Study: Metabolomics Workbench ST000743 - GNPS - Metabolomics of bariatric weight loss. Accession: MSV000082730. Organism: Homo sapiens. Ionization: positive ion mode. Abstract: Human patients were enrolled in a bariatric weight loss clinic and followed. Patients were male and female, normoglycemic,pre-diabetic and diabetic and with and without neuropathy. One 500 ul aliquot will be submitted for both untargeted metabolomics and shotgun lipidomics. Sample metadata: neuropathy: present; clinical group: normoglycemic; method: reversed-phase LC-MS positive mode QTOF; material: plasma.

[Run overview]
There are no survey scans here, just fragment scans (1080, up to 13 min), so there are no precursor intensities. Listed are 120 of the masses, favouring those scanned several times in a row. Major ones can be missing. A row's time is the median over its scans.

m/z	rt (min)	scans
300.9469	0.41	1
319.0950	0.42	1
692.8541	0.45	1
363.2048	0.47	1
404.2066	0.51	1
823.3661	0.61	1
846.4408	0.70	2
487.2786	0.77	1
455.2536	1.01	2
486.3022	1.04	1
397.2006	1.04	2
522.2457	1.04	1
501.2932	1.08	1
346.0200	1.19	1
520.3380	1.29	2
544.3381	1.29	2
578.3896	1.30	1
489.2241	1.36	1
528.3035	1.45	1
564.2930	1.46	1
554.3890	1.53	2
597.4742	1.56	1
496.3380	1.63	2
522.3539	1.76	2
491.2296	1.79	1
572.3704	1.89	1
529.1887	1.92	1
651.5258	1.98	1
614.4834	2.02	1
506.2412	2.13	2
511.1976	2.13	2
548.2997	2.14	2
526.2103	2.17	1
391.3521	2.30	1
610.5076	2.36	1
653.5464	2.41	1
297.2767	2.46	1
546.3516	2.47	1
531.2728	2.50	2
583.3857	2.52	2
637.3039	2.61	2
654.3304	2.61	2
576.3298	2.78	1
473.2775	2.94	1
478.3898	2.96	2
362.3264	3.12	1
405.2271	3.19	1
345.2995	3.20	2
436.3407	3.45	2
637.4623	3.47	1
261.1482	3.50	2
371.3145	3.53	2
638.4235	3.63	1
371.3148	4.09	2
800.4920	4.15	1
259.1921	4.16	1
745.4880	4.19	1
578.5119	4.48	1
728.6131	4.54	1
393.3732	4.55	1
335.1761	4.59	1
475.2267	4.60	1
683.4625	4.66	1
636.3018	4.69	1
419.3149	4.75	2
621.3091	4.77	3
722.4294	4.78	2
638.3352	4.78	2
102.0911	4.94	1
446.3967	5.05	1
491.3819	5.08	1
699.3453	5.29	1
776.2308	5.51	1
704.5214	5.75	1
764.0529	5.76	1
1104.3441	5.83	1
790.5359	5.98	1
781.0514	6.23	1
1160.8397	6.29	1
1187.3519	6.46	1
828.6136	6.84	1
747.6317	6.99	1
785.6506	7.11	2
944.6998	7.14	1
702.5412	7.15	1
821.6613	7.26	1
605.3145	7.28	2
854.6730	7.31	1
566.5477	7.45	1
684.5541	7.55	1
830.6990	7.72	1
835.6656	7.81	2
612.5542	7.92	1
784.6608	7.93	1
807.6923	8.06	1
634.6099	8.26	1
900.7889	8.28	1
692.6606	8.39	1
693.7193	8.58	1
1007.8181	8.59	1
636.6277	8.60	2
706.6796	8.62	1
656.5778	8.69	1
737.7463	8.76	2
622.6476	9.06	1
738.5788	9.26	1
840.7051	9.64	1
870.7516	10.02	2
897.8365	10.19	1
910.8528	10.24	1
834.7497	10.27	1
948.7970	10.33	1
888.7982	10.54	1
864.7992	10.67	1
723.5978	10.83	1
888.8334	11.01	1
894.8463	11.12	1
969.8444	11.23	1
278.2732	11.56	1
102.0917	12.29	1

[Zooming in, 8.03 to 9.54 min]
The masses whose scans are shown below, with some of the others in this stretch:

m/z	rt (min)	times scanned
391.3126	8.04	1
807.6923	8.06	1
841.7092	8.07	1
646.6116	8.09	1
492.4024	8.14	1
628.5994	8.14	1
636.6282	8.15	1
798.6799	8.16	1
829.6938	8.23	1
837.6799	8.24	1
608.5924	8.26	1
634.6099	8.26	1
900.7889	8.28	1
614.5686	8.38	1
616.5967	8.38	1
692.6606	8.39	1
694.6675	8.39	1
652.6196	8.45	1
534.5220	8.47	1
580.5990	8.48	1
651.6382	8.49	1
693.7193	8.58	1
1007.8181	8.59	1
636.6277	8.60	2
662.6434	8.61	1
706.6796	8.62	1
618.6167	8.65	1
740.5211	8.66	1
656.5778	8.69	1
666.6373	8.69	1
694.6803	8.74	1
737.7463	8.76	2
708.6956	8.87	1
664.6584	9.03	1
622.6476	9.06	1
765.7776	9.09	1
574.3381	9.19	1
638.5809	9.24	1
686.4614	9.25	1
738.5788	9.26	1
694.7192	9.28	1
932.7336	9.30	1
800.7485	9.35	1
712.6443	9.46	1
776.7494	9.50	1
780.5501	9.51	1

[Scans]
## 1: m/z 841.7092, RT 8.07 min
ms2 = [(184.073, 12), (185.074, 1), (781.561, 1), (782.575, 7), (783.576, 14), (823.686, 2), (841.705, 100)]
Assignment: SM 44:2;O2, C49H97N2O6P, [M+H]+; sphingomyelin by its class-specific fragments.
Peaks: 823.686 C49H94NO6P+•; 184.073 C5H15NO4P+

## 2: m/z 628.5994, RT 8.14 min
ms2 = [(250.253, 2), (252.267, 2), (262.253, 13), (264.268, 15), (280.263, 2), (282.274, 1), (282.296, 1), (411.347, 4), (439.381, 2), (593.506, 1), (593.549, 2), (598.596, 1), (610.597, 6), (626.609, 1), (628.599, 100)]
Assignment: The ion is C42H78NO2+.
Peaks: 628.599 C42H78NO2+ (precursor); 598.596 C41H76NO+ (loss of CH2O); 280.263 C18H34NO+; 264.268 C18H34N+; 262.253 C18H32N+; 250.253 C17H32N+

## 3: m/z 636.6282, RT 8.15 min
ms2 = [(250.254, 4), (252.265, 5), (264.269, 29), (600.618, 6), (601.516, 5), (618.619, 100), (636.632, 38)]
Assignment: The ion is C41H82NO3+. Class: Sphingolipids.
Peaks: 636.632 C41H82NO3+ (precursor); 618.619 C41H80NO2+ (loss of H2O); 264.269 C18H34N+; 250.254 C17H32N+

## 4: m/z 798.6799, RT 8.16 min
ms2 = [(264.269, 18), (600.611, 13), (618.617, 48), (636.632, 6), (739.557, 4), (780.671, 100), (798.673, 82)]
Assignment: Ion C47H92NO8+; neutral C47H91NO8, RDBE 3; structure open.
Peaks: 798.673 C47H92NO8+ (precursor); 780.671 C47H90NO7+ (loss of H2O); 636.632 C41H82NO3+ (loss of C6H10O5); 618.617 C41H80NO2+ (loss of C6H12O6); 600.611 C41H78NO+ (loss of C6H14O7); 264.269 C18H34N+

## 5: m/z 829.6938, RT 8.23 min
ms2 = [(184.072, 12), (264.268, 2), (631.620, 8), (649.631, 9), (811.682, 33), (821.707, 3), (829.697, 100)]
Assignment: Losses from the precursor: H2O to 811.682, C6H12O6 to 649.631.

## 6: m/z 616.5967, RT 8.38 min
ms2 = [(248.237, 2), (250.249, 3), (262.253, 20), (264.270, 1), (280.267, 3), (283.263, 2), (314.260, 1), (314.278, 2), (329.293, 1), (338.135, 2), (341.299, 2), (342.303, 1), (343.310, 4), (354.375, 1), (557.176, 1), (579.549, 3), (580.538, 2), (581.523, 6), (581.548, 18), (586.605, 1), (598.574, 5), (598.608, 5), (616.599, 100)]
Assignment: Best ion formula, uncertain: C41H78NO2+. A better scan would help confirm this.

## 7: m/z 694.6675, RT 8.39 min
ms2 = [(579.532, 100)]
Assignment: Likely inorganic or metal-containing ion.

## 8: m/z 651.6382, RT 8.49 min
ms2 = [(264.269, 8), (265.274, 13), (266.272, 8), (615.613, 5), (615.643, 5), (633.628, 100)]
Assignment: Ion C41H83N2O3+, likely [M+H]+ of C41H82N2O3; structure open.
Possible structures for C41H82N2O3 [M+H]+ (probability): CCCCCCCCCCCCCC=CC(O)C(CO)NC(=O)CCCCCCCCCCCCCCCCCCCCCCN (in silico), p=0.15; CCCCCCCCCCCCCC=CC(O)C(CO)NC(=O)NCCCCCCCCCCCCCCCCCCCCCC (in silico), p=0.06; other, p=0.79
Peaks: 633.628 C41H81N2O2+ (loss of H2O); 264.269 C18H34N+

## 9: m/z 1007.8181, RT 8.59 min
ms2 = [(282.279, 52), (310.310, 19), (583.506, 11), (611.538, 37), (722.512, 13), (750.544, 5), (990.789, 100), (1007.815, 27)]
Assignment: Best ion formula, uncertain: C59H112N2O8P+.
Possible structures for C59H108NO8P [M+NH4]+ (probability): CCCCCC=CCC=CCC=CCC=CCCCC(=O)OC(COC=CCCCCCCCCCCCCCCCC)COP(=O)(O)OCCNC(=O)CCCCCCCCCCCCCCC, p=0.27; CCC=CCC=CCC=CCC=CCC=CCCCCCCCCCCCCCCCCCCCCCC(=O)OCC(O)COP(=O)(O)OCCNC(=O)CCCCCCCCCCCCCCC, p=0.07; other, p=0.66
Peaks: 1007.815 C59H112N2O8P+ (precursor); 990.789 C59H109NO8P+ (loss of NH3); 750.544 C43H77NO7P+; 722.512 C41H73NO7P+; 310.310 C20H40NO+; 282.279 C18H36NO+

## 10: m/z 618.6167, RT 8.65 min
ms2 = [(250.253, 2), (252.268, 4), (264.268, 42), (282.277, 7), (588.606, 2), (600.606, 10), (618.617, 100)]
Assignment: The ion is C41H80NO2+. Class: Sphingolipids.
Peaks: 618.617 C41H80NO2+ (precursor); 600.606 C41H78NO+ (loss of H2O); 588.606 C40H78NO+ (loss of CH2O); 282.277 C18H36NO+; 264.268 C18H34N+; 252.268 C17H34N+; 250.253 C17H32N+

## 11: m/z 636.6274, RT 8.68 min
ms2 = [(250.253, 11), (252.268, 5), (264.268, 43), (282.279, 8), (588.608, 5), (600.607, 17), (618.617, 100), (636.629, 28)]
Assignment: Cer 18:1;O2/23:0, C41H81NO3, [M+H]+; ceramide by its class-specific fragments.
Peaks: 636.629 C41H82NO3+ (precursor); 618.617 C41H80NO2+ (loss of H2O); 600.607 C41H78NO+ (loss of 2 H2O); 588.608 C40H78NO+ (loss of CH4O2); 282.279 C18H36NO+; 264.268 C18H34N+; 252.268 C17H34N+; 250.253 C17H32N+

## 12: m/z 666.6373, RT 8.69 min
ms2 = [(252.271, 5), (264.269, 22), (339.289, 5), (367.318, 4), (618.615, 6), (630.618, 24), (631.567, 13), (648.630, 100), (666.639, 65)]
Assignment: Lipid Cer 42:1;O3 (C42H83NO4, [M+H]+); chains and positions are not fixed.
Peaks: 666.639 C42H84NO4+ (precursor); 648.630 C42H82NO3+ (loss of H2O); 630.618 C42H80NO2+ (loss of 2 H2O); 618.615 C41H80NO2+ (loss of CH4O2); 339.289 C21H39O3+; 264.269 C18H34N+

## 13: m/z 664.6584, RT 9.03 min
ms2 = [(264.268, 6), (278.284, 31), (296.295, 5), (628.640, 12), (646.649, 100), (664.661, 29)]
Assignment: The ion is C43H86NO3+. Class: Sphingolipids.
Peaks: 664.661 C43H86NO3+ (precursor); 646.649 C43H84NO2+ (loss of H2O); 628.640 C43H82NO+ (loss of 2 H2O); 296.295 C19H38NO+; 278.284 C19H36N+; 264.268 C18H34N+

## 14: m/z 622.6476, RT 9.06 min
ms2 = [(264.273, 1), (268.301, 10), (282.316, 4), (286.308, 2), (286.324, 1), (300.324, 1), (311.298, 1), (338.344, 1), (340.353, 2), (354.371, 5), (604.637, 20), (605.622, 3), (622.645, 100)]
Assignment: Ion C41H84NO2+, likely [M+H]+ of C41H83NO2; structure open.
Possible structures for C41H83NO2 [M+H]+ (probability): CCCCCCCCCCCCCCCCCCCCCCC(=O)NC(C)C(O)CCCCCCCCCCCCCCC (in silico), p=0.11; other, p=0.89
Peaks: 622.645 C41H84NO2+ (precursor); 605.622 C41H81O2+ (loss of NH3); 604.637 C41H82NO+ (loss of H2O); 354.371 C23H48NO+; 338.344 C22H44NO+; 282.316 C19H40N+; 268.301 C18H38N+

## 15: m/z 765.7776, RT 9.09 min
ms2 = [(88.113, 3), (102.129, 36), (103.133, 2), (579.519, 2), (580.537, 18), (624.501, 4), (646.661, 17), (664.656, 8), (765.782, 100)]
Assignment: Small ions: 102.129 C6H16N+, 88.113 C5H14N+.

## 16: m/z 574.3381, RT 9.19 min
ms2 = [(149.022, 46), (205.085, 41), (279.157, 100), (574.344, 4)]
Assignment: Formula candidates: C32H48NO8+ 0.16.

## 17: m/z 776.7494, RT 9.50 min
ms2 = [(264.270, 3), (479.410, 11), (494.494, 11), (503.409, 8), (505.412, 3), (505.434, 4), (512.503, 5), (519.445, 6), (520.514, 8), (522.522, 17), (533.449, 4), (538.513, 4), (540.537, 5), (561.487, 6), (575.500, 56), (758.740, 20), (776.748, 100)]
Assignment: Best ion formula, uncertain: C50H98NO4+. A better scan would help confirm this.

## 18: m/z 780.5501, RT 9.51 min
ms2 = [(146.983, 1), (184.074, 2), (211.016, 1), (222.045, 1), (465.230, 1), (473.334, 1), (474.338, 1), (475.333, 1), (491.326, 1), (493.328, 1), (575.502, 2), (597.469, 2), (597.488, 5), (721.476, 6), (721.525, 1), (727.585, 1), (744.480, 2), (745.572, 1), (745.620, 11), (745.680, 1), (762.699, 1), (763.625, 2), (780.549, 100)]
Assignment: Best ion formula, uncertain: C42H80NNaO8P+. This spectrum alone may not be enough to confirm it.
Peaks: 780.549 C42H80NNaO8P+ (precursor); 721.476 C39H71NaO8P+ (loss of C3H9N); 491.326 C27H49NaO4P+; 475.333 C27H49NaO3P+; 146.983 C4H4O4P+

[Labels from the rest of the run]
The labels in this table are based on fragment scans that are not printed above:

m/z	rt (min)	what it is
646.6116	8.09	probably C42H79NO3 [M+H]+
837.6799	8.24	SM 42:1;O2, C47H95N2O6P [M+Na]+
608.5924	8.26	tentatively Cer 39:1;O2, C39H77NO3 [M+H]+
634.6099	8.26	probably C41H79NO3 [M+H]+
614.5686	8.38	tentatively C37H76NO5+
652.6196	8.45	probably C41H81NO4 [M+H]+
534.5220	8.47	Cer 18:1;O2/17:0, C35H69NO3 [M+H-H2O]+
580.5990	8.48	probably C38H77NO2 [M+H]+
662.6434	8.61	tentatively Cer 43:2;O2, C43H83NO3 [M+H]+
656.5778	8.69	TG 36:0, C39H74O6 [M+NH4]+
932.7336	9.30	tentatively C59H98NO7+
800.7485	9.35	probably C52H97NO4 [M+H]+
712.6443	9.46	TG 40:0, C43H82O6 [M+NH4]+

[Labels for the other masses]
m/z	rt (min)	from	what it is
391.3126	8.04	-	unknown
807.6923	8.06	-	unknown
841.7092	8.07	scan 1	SM 44:2;O2, C49H97N2O6P [M+H]+
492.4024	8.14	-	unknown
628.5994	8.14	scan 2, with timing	probably [M+H-H2O]+ of the molecule that gives 646.6116 (C42H79NO3)
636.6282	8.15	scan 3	C41H82NO3+
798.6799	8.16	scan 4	C47H92NO8+
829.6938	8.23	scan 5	unknown
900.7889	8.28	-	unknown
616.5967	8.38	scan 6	tentatively C41H78NO2+
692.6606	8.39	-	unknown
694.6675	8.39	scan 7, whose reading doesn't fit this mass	unknown
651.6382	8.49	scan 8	probably C41H82N2O3 [M+H]+
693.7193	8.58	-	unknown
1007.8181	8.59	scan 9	tentatively C59H112N2O8P+
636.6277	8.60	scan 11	Cer 18:1;O2/23:0, C41H81NO3 [M+H]+
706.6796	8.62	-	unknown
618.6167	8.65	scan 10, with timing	probably [M+H-H2O]+ of the molecule that gives 636.6277 (Cer 18:1;O2/23:0)
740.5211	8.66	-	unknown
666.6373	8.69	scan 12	Cer 42:1;O3, C42H83NO4 [M+H]+
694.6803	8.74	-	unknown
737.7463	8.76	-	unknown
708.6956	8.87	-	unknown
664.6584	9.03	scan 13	C43H86NO3+
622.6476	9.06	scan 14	probably C41H83NO2 [M+H]+
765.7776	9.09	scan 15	unknown
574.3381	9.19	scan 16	unknown
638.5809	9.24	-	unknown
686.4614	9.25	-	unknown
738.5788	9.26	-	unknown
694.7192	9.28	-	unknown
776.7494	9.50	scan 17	tentatively C50H98NO4+
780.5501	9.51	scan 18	tentatively C42H80NNaO8P+

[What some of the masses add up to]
- At 8.09 min, 2 masses probably come from one molecule, C42H79NO3: 646.6116 [M+H]+ and 628.5994 [M+H-H2O]+.
- At 8.60 min, 2 masses probably come from one molecule, Cer 18:1;O2/23:0 (C41H81NO3): 636.6277 [M+H]+ and 618.6167 [M+H-H2O]+.